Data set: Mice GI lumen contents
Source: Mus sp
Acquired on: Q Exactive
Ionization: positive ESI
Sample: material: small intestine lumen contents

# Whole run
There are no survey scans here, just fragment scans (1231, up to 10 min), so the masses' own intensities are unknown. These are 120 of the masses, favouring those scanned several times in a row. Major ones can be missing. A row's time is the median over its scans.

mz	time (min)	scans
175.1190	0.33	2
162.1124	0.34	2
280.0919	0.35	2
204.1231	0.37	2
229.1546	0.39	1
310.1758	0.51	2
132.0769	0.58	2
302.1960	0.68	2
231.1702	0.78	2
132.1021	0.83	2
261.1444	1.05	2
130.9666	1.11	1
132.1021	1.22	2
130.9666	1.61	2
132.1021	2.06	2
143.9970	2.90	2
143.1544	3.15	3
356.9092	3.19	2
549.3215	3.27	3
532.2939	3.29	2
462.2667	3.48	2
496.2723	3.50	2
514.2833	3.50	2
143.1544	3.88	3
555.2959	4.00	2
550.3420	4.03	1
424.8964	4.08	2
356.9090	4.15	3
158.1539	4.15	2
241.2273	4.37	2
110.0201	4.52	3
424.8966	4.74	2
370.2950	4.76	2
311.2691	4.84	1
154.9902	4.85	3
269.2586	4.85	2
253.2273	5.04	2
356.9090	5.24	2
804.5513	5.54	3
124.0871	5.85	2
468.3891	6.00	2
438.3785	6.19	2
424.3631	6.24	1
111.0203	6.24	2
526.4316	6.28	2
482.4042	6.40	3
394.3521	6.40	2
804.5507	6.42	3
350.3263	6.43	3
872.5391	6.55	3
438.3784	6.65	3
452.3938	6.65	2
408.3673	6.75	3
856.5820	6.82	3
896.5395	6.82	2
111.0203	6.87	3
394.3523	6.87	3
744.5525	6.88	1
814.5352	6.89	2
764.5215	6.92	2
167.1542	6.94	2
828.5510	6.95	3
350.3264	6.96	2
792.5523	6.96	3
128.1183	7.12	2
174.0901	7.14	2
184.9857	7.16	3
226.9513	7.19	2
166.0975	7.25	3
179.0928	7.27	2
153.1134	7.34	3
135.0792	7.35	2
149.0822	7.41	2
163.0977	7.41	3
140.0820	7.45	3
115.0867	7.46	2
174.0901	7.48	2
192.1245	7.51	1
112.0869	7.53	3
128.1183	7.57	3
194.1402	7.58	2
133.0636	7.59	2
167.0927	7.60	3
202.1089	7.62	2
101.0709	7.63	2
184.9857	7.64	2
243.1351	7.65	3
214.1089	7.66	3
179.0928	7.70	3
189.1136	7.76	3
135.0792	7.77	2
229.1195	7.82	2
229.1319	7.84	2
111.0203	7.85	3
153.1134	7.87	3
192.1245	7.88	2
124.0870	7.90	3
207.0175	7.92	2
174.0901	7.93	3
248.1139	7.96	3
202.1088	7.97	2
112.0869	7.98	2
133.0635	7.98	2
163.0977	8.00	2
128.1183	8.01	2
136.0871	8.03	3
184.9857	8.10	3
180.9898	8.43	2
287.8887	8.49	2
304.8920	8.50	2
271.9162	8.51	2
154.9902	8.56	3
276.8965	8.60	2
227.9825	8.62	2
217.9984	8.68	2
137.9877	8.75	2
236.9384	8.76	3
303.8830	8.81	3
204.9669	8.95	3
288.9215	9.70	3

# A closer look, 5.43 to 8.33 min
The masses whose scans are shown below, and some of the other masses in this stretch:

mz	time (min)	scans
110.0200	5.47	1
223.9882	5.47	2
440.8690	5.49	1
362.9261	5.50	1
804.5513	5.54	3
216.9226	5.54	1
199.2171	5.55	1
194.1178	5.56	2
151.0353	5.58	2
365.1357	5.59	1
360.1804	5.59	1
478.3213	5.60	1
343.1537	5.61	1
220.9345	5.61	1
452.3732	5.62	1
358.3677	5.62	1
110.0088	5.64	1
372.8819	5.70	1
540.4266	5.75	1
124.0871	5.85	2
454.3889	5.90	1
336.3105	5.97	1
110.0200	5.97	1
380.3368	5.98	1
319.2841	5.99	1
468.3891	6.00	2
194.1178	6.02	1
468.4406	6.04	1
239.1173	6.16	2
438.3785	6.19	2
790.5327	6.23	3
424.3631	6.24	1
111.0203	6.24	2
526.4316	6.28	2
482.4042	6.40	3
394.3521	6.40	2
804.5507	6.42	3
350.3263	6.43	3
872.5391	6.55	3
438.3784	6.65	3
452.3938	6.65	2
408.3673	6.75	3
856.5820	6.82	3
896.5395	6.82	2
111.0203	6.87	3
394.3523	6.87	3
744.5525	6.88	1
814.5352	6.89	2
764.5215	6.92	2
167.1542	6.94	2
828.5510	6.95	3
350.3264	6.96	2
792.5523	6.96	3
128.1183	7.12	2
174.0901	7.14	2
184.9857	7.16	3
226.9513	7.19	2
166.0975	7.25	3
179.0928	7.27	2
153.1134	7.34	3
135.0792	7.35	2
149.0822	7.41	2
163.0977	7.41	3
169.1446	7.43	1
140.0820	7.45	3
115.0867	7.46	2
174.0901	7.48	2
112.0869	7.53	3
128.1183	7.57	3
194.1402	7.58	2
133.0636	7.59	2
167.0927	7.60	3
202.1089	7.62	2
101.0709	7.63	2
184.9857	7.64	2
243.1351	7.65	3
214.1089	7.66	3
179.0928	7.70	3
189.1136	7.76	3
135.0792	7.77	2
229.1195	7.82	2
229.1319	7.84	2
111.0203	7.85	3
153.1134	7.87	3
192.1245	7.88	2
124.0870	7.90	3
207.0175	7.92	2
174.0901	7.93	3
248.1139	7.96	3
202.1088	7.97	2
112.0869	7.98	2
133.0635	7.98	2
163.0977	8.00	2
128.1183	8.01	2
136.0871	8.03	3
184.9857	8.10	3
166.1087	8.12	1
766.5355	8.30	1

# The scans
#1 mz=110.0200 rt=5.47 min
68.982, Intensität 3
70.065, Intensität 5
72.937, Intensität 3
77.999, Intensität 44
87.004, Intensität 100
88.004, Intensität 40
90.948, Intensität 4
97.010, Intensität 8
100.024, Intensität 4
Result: Likely inorganic or metal-containing ion. Confidence 0.91.

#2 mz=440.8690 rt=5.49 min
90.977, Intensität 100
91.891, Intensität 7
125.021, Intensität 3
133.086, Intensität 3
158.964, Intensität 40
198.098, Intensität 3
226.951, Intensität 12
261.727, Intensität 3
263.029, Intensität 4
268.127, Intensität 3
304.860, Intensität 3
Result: Likely inorganic or metal-containing ion. Confidence 0.80.

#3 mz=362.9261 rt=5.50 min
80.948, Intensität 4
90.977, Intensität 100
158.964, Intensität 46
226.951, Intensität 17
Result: Likely salt cluster ion. Confidence 0.94.

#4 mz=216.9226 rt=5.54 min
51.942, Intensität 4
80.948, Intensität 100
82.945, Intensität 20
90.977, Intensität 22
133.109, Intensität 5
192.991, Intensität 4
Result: Likely salt cluster ion: C2O2ClF3Na3+. Confidence 0.97.

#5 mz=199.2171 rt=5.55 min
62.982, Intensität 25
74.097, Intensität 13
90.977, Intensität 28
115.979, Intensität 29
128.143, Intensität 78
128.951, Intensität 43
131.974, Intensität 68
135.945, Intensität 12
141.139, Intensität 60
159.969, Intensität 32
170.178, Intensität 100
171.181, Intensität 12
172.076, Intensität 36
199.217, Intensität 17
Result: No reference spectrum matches. No formula scored well. Low-mass fragments fit 141.139 C8H17N2+, 128.143 C8H18N+, 74.097 C4H12N+.

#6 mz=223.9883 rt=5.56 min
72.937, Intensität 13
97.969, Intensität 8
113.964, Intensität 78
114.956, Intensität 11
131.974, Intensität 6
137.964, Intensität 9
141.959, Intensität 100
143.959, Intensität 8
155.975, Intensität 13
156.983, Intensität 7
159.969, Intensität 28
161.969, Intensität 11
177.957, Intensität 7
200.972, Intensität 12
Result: Likely inorganic or metal-containing ion. Confidence 0.80.

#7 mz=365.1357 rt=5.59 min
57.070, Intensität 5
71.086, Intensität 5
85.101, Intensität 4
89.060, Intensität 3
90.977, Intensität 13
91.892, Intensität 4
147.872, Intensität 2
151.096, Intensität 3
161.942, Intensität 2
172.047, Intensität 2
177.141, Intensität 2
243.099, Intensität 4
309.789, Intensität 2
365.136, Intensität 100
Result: The ion is C20H22NaO5+. Another ion of the same compound would help confirm this.

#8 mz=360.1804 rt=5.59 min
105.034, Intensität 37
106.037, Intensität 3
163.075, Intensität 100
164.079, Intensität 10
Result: Tentatively Di(propylene glycol) dibenzoate, CC(COCC(C)OC(=O)c1ccccc1)OC(=O)c1ccccc1 (C20H22O5, [M+NH4]+). Confidence 0.63. Class: Benzene and substituted derivatives.
Candidates for C20H22O5 [M+NH4]+, with the chance of each: Di(propylene glycol) dibenzoate, CC(COCC(C)OC(=O)c1ccccc1)OC(=O)c1ccccc1: 0.63; 2-(2-benzoyloxypropoxy)propyl benzoate, CC(COC(=O)c1ccccc1)OCC(C)OC(=O)c1ccccc1: 0.14; 2-(1-benzoyloxypropan-2-yloxy)propyl benzoate, CC(COC(=O)c1ccccc1)OC(C)COC(=O)c1ccccc1: 0.06; 3-(3-benzoyloxypropoxy)propyl benzoate, O=C(OCCCOCCCOC(=O)c1ccccc1)c1ccccc1: 0.04; not listed: 0.13
Peaks: 105.034 C7H5O+; 163.075 C10H11O2+

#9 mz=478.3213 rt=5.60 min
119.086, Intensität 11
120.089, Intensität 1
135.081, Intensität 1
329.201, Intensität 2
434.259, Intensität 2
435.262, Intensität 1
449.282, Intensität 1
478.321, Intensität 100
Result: Tentatively CCN=C1C=CC(=C(c2ccc(N(CC)CC)cc2)c2ccc(N(CC)CC)cc2)c2ccccc21 (C33H39N3, [M+H]+). Confidence 0.58. Class: Benzene and substituted derivatives.
Candidates, with the chance of each: CCN=C1C=CC(=C(c2ccc(N(CC)CC)cc2)c2ccc(N(CC)CC)cc2)c2ccccc21 as [M+H]+: 0.58; CCNc1ccc(C(O)(c2ccc(N(CC)CC)cc2)c2ccc(N(CC)CC)cc2)c2ccccc12 as [M+H-H2O]+: 0.11; cascade blue, CCNc1cc(C(=C2C=CC(=[N+](CC)CC)C=C2)c2ccc(N(CC)CC)cc2)cc2ccccc12 as [M]+: 0.07; not listed: 0.24
Peaks: 119.086 C9H11+; 329.201 C23H25N2+; 434.259 C30H32N3+ (C3H8 lost); 478.321 precursor

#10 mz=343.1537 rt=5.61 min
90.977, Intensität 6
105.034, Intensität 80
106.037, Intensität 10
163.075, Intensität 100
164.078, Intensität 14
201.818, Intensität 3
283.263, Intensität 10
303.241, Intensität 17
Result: Appears at about the same time as scan 8, and the two masses fit one molecule, C20H22O5, as [M+NH4]+ there and [M+H]+ here. That would make the ion C20H23O5+.
Candidates for C20H22O5 [M+H]+, with the chance of each: Di(propylene glycol) dibenzoate, CC(COCC(C)OC(=O)c1ccccc1)OC(=O)c1ccccc1: 0.29; 2-(2-benzoyloxypropoxy)propyl benzoate, CC(COC(=O)c1ccccc1)OCC(C)OC(=O)c1ccccc1: 0.17; 3-(3-benzoyloxypropoxy)propyl benzoate, O=C(OCCCOCCCOC(=O)c1ccccc1)c1ccccc1: 0.06; not listed: 0.48
Peaks: 105.034 C7H5O+; 163.075 C10H11O2+

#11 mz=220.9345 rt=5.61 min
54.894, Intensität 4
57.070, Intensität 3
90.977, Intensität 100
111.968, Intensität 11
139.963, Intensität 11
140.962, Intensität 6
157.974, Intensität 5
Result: Likely inorganic or metal-containing ion. Confidence 0.80.

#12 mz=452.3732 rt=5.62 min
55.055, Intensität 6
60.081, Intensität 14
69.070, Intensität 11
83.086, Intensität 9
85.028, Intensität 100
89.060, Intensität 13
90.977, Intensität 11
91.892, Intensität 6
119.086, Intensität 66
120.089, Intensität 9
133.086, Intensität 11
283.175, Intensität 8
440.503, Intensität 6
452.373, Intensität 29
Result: The ion is C27H50NO4+. Confidence 0.98. Class: Fatty Acyls.
Peaks: 55.055 C4H7+; 60.081 C3H10N+; 69.070 C5H9+; 83.086 C6H11+; 85.028 C4H5O2+; 119.086 C9H11+; 452.373 precursor

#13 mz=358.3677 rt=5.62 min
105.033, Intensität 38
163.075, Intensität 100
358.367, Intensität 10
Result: The ion is C22H48NO2+.

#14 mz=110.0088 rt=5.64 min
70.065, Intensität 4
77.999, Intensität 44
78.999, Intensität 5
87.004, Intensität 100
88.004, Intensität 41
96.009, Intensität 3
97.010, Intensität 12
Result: Likely magnesium adduct ion: MgC3H4NO2+. Confidence 0.94.

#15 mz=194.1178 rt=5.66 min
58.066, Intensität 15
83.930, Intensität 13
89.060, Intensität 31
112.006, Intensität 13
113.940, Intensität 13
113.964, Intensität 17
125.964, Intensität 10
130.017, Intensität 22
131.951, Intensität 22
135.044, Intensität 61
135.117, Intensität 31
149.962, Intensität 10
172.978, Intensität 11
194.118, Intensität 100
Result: Best ion formula, uncertain: C11H16NO2+. A better scan would help confirm this.

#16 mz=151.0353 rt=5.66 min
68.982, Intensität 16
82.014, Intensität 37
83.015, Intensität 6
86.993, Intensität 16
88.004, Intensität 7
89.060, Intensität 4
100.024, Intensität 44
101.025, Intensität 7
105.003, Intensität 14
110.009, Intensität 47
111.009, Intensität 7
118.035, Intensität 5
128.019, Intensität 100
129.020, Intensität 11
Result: Likely magnesium adduct ion: MgC5H7N2O2+. Confidence 0.79.

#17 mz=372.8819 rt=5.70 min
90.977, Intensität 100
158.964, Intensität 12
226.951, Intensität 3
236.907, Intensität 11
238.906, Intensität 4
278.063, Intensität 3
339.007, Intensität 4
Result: Likely inorganic or metal-containing ion. Confidence 0.80.

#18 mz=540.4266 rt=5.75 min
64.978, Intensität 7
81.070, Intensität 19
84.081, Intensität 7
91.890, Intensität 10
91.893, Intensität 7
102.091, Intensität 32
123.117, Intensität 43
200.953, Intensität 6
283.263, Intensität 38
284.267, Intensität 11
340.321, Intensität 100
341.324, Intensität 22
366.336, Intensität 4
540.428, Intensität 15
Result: Ion C31H58NO6+, likely [M+H]+ of C31H57NO6; structure open. Confidence 0.93. Class: Fatty Acyls.
Candidates for C31H57NO6 [M+H]+, with the chance of each: CCCCCCCCCCCCCCCC(=O)OCCN1C(C)(C)CC(OC(=O)CCC(=O)O)CC1(C)C (in silico): 0.23; not listed: 0.77
Peaks: 81.070 C6H9+; 84.081 C5H10N+; 102.091 C5H12NO+; 123.117 C9H15+; 283.263 C18H35O2+; 340.321 C21H42NO2+; 366.336 C23H44NO2+; 540.428 precursor

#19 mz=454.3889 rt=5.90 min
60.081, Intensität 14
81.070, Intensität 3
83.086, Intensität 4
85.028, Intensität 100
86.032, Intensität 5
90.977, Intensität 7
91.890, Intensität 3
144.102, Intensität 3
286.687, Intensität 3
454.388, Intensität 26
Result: The ion is C27H52NO4+. Confidence 1.00. Class: Fatty Acyls.
Peaks: 60.081 C3H10N+; 85.028 C4H5O2+; 454.388 precursor

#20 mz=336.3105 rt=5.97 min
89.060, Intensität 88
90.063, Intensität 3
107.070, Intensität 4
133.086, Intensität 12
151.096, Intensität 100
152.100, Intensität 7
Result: Likely Triethylene Glycol Monododecyl Ether, CCCCCCCCCCCCOCCOCCOCCO or a close isomer (C18H38O4, [M+NH4]+). Confidence 0.78. Class: Organooxygen compounds.
Peaks: 107.070 C4H11O3+; 151.096 C6H15O4+

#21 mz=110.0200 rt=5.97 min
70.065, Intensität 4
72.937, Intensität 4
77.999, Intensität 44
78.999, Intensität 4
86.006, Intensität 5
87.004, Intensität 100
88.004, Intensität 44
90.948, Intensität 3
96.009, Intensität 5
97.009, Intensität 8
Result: Likely inorganic or metal-containing ion. A better scan would help confirm this. Confidence 0.89.

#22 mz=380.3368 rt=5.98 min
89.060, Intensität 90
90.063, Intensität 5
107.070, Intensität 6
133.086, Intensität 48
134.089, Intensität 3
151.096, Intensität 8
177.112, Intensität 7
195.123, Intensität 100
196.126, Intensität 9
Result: [M+NH4]+ of C20H42O5; a weak lead is 3,6,9,12-Tetraoxatetracosan-1-ol, CCCCCCCCCCCCOCCOCCOCCOCCO or something close to it. Confidence 0.69. Class: Organooxygen compounds.
Peaks: 107.070 C4H11O3+; 151.096 C6H15O4+; 195.123 C8H19O5+

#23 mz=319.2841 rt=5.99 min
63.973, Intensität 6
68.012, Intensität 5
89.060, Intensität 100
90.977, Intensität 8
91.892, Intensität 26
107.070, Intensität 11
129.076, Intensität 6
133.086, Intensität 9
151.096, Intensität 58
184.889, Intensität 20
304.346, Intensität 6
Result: Elutes with scan 20, and together they fit one molecule, C18H38O4, as [M+NH4]+ there and [M+H]+ here. Likely Triethylene Glycol Monododecyl Ether, CCCCCCCCCCCCOCCOCCOCCO or a close isomer (C18H38O4, [M+H]+). Confidence 0.77. Class: Organooxygen compounds.
Peaks: 107.070 C4H11O3+; 151.096 C6H15O4+

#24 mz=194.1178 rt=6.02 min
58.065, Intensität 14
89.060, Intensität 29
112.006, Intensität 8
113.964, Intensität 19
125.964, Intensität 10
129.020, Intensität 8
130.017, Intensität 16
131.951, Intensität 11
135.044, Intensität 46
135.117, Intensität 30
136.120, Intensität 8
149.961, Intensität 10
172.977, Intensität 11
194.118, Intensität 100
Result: Best ion formula, uncertain: C11H16NO2+. A better scan would help confirm this.

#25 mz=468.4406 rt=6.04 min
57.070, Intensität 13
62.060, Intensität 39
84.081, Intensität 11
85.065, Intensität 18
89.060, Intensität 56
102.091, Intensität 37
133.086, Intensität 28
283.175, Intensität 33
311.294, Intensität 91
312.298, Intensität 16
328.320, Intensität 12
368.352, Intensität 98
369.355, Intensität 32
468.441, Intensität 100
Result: [M+H]+ of C29H57NO3; a weak lead is CCCCCCCCCCCCCCCCCC(=O)OCCN1C(C)(C)CC(O)CC1(C)C or something close to it. Confidence 0.51. Class: Fatty Acyls.
Candidates for C29H57NO3 [M+H]+, with the chance of each: CCCCCCCCCCCCCCCCCC(=O)OCCN1C(C)(C)CC(O)CC1(C)C: 0.39; not listed: 0.61
Peaks: 57.070 C4H9+; 62.060 C2H8NO+; 84.081 C5H10N+; 85.065 C5H9O+; 102.091 C5H12NO+; 311.294 C20H39O2+; 328.320 C20H42NO2+; 368.352 C23H46NO2+; 468.441 precursor

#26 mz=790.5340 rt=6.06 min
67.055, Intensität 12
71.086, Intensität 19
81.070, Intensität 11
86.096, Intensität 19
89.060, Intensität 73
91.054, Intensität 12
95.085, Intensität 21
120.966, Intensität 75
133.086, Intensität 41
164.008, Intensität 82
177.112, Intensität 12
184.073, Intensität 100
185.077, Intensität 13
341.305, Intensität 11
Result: Best ion formula, uncertain: C45H77NO8P+.
Peaks: 67.055 C5H7+; 71.086 C5H11+; 81.070 C6H9+; 86.096 C5H12N+; 91.054 C7H7+; 95.085 C7H11+; 184.073 C5H15NO4P+; 341.305 C21H41O3+

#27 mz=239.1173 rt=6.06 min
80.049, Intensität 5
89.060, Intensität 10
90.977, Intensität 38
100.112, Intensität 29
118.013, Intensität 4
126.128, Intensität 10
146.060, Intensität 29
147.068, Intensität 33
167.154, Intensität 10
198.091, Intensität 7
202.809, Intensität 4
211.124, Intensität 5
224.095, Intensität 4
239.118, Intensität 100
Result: Best ion formula, uncertain: C15H15N2O+. This spectrum alone may not be enough to confirm it.

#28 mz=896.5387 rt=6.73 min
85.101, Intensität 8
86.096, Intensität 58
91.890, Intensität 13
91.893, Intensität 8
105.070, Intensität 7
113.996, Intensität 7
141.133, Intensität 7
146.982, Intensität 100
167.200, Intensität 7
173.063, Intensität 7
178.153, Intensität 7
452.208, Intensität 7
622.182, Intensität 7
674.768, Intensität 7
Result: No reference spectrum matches. No formula scored well. Low-mass fragments fit 105.070 C8H9+, 86.096 C5H12N+, 85.101 C6H13+.

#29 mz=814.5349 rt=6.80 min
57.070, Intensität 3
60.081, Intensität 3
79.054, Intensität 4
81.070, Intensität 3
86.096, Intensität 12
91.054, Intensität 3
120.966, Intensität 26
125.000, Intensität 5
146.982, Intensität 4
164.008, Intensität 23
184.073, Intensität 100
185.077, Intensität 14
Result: The ion is C45H78NNaO8P+. Confidence 0.97. Class: Glycerophospholipids. Another ion of the same compound would help confirm this.
Peaks: 79.054 C6H7+; 86.096 C5H12N+; 146.982 C2H5NaO4P+; 164.008 C2H8NNaO4P+

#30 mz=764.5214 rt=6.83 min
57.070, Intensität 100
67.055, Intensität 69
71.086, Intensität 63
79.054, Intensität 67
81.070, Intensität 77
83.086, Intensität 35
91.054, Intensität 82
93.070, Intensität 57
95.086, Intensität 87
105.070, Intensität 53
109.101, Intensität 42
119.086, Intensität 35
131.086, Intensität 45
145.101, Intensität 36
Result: The ion is C43H75NO8P+. Confidence 1.00. Class: Glycerophospholipids.
Peaks: 57.070 C4H9+; 67.055 C5H7+; 71.086 C5H11+; 79.054 C6H7+; 81.070 C6H9+; 83.086 C6H11+; 91.054 C7H7+; 93.070 C7H9+; 95.086 C7H11+; 105.070 C8H9+; 109.101 C8H13+; 119.086 C9H11+; 131.086 C10H11+; 145.101 C11H13+

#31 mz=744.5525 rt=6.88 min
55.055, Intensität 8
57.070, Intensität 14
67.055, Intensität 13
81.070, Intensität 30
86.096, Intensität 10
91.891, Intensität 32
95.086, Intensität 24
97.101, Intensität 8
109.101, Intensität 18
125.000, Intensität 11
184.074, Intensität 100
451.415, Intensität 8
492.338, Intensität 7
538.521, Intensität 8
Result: Best ion formula, uncertain: C41H79NO8P+. Confidence 0.76. Class: Glycerophospholipids.
Peaks: 55.055 C4H7+; 57.070 C4H9+; 67.055 C5H7+; 81.070 C6H9+; 86.096 C5H12N+; 95.086 C7H11+; 97.101 C7H13+; 109.101 C8H13+; 125.000 C2H6O4P+; 184.074 C5H15NO4P+; 451.415 C29H55O3+; 538.521 C34H68NO3+

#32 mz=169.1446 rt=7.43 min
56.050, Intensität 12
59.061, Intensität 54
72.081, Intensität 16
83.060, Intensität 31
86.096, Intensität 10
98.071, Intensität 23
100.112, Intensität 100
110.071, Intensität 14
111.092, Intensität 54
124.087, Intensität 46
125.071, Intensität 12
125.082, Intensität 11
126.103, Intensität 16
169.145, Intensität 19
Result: Ion C8H17N4+, likely [M+H]+ of C8H16N4; structure open. Confidence 0.79.
Peaks: 56.050 C3H6N+; 59.061 C2H7N2+; 72.081 C4H10N+ (C4H7N3 lost); 83.060 C4H7N2+ (C4H10N2 lost); 86.096 C5H12N+ (C3H5N3 lost); 98.071 C4H8N3+ (C4H9N lost); 100.112 C6H14N+ (C2H3N3 lost); 110.071 C5H8N3+ (C3H9N lost); 111.092 C6H11N2+ (C2H6N2 lost); 124.087 C6H10N3+ (C2H7N lost); 125.082 C5H9N4+ (C3H8 lost); 126.103 C6H12N3+ (C2H5N lost); 169.145 precursor

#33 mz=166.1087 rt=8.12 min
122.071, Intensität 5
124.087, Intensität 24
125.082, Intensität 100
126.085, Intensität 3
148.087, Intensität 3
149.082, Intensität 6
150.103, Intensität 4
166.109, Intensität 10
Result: The ion is C7H12N5+. Confidence 1.00.
Peaks: 122.071 C6H8N3+ (CH4N2 lost); 124.087 C6H10N3+ (CH2N2 lost); 125.082 C5H9N4+ (C2H3N lost); 149.082 C7H9N4+ (NH3 lost); 166.109 precursor

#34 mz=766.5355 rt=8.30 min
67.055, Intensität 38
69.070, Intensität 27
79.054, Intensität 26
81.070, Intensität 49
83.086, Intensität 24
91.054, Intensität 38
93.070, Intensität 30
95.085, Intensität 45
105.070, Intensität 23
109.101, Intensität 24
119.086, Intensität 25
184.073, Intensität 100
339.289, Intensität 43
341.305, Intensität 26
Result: Ion C43H77NO8P+, likely [M+H]+ of C43H76NO8P; structure open. Confidence 0.91. Class: Glycerophospholipids.
Peaks: 67.055 C5H7+; 69.070 C5H9+; 79.054 C6H7+; 81.070 C6H9+; 83.086 C6H11+; 91.054 C7H7+; 93.070 C7H9+; 95.085 C7H11+; 105.070 C8H9+; 109.101 C8H13+; 119.086 C9H11+; 184.073 C5H15NO4P+; 339.289 C21H39O3+; 341.305 C21H41O3+

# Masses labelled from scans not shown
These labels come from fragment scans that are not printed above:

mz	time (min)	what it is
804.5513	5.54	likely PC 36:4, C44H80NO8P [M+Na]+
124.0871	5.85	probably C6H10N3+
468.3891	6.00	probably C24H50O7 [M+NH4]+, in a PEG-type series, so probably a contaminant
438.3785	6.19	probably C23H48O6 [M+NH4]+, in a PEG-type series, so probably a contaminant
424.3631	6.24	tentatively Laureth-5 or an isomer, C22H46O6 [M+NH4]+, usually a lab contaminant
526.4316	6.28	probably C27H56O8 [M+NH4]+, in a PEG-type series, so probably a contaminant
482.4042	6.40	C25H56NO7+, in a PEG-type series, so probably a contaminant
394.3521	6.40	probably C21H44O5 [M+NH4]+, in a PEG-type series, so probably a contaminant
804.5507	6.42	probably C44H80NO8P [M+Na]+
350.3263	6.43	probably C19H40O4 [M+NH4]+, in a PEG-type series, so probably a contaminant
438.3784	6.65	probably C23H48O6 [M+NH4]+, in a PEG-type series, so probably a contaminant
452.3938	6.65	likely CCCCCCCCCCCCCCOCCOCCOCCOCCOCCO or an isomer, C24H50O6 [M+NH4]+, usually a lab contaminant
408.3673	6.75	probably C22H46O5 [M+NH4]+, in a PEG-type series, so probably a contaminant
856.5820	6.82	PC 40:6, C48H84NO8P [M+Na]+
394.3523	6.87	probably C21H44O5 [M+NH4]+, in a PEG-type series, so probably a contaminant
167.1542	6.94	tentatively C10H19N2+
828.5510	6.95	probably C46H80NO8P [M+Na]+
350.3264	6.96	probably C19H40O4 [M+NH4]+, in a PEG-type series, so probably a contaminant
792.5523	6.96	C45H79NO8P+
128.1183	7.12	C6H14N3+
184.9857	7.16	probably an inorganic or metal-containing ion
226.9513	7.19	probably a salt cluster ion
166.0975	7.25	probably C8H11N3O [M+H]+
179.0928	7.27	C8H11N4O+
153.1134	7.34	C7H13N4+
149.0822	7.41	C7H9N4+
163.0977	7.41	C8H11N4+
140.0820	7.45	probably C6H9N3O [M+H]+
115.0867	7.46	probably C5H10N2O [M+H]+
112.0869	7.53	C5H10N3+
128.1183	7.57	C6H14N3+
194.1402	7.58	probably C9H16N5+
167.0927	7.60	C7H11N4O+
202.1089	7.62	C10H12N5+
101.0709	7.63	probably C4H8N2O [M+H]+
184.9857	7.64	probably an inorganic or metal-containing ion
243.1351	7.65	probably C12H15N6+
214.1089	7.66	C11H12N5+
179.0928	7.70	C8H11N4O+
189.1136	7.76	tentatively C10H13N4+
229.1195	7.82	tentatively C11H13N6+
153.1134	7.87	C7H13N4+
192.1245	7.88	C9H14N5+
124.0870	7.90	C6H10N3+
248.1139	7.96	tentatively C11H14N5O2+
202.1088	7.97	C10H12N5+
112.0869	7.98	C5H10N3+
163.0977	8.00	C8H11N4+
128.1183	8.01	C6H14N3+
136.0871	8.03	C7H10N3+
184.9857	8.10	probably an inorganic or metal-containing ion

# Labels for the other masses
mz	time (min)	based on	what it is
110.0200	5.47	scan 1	probably an inorganic or metal-containing ion
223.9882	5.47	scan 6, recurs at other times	probably an inorganic or metal-containing ion (perhaps background, or a peak's tail)
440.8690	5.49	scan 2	probably an inorganic or metal-containing ion
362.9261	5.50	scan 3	probably a salt cluster ion
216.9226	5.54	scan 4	probably a salt cluster ion
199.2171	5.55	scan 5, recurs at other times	not assigned (perhaps background, or a peak's tail)
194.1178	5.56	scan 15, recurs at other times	tentatively C11H16NO2+ (perhaps background, or a peak's tail)
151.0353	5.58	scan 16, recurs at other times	probably a magnesium adduct ion (perhaps background, or a peak's tail)
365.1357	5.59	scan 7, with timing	probably [M+Na]+ of the molecule that gives 360.1804 (tentatively Di(propylene glycol) dibenzoate), usually a lab contaminant
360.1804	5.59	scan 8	tentatively Di(propylene glycol) dibenzoate, C20H22O5 [M+NH4]+, usually a lab contaminant
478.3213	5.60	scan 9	tentatively CCN=C1C=CC(=C(c2ccc(N(CC)CC)cc2)c2ccc(N(CC)CC)cc2)c2ccccc21, C33H39N3 [M+H]+, usually a lab contaminant
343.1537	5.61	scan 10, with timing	probably [M+H]+ of the molecule that gives 360.1804 (tentatively Di(propylene glycol) dibenzoate), usually a lab contaminant
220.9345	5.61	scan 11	probably an inorganic or metal-containing ion
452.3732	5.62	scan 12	C27H50NO4+
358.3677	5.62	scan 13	probably C22H48NO2+
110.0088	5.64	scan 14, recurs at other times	probably a magnesium adduct ion (perhaps background, or a peak's tail)
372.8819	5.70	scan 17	probably an inorganic or metal-containing ion
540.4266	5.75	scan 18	probably C31H57NO6 [M+H]+
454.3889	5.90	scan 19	C27H52NO4+
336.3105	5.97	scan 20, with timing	probably [M+NH4]+ of the molecule that gives 319.2841 (likely Triethylene Glycol Monododecyl Ether or an isomer), usually a lab contaminant
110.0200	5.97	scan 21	probably an inorganic or metal-containing ion
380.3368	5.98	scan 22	tentatively 3,6,9,12-Tetraoxatetracosan-1-ol or an isomer, C20H42O5 [M+NH4]+, usually a lab contaminant
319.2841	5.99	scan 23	likely Triethylene Glycol Monododecyl Ether or an isomer, C18H38O4 [M+H]+, usually a lab contaminant
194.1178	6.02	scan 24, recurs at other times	tentatively C11H16NO2+ (perhaps background, or a peak's tail)
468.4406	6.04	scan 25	tentatively CCCCCCCCCCCCCCCCCC(=O)OCCN1C(C)(C)CC(O)CC1(C)C or an isomer, C29H57NO3 [M+H]+, usually a lab contaminant
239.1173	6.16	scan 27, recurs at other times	tentatively C15H15N2O+ (perhaps background, or a peak's tail)
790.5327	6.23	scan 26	tentatively C45H77NO8P+
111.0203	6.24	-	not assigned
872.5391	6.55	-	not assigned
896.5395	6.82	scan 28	not assigned
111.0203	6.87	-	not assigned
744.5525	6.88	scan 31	tentatively C41H79NO8P+
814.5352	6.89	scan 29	probably C45H78NNaO8P+
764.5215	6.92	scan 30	C43H75NO8P+
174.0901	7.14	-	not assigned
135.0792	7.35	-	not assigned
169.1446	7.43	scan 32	probably C8H16N4 [M+H]+
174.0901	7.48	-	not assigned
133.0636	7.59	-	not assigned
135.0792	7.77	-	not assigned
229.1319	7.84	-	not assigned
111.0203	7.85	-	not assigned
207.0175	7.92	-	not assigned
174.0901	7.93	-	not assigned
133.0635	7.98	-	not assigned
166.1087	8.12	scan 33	C7H12N5+
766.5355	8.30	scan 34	probably C43H76NO8P [M+H]+

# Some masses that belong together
- At 5.59 min, 3 masses probably come from one molecule, tentatively Di(propylene glycol) dibenzoate (C20H22O5), usually a lab contaminant: 360.1804 [M+NH4]+, 343.1537 [M+H]+ and 365.1357 [M+Na]+.
- At 5.99 min, 2 masses probably come from one molecule, likely Triethylene Glycol Monododecyl Ether or an isomer (C18H38O4), usually a lab contaminant: 319.2841 [M+H]+ and 336.3105 [M+NH4]+.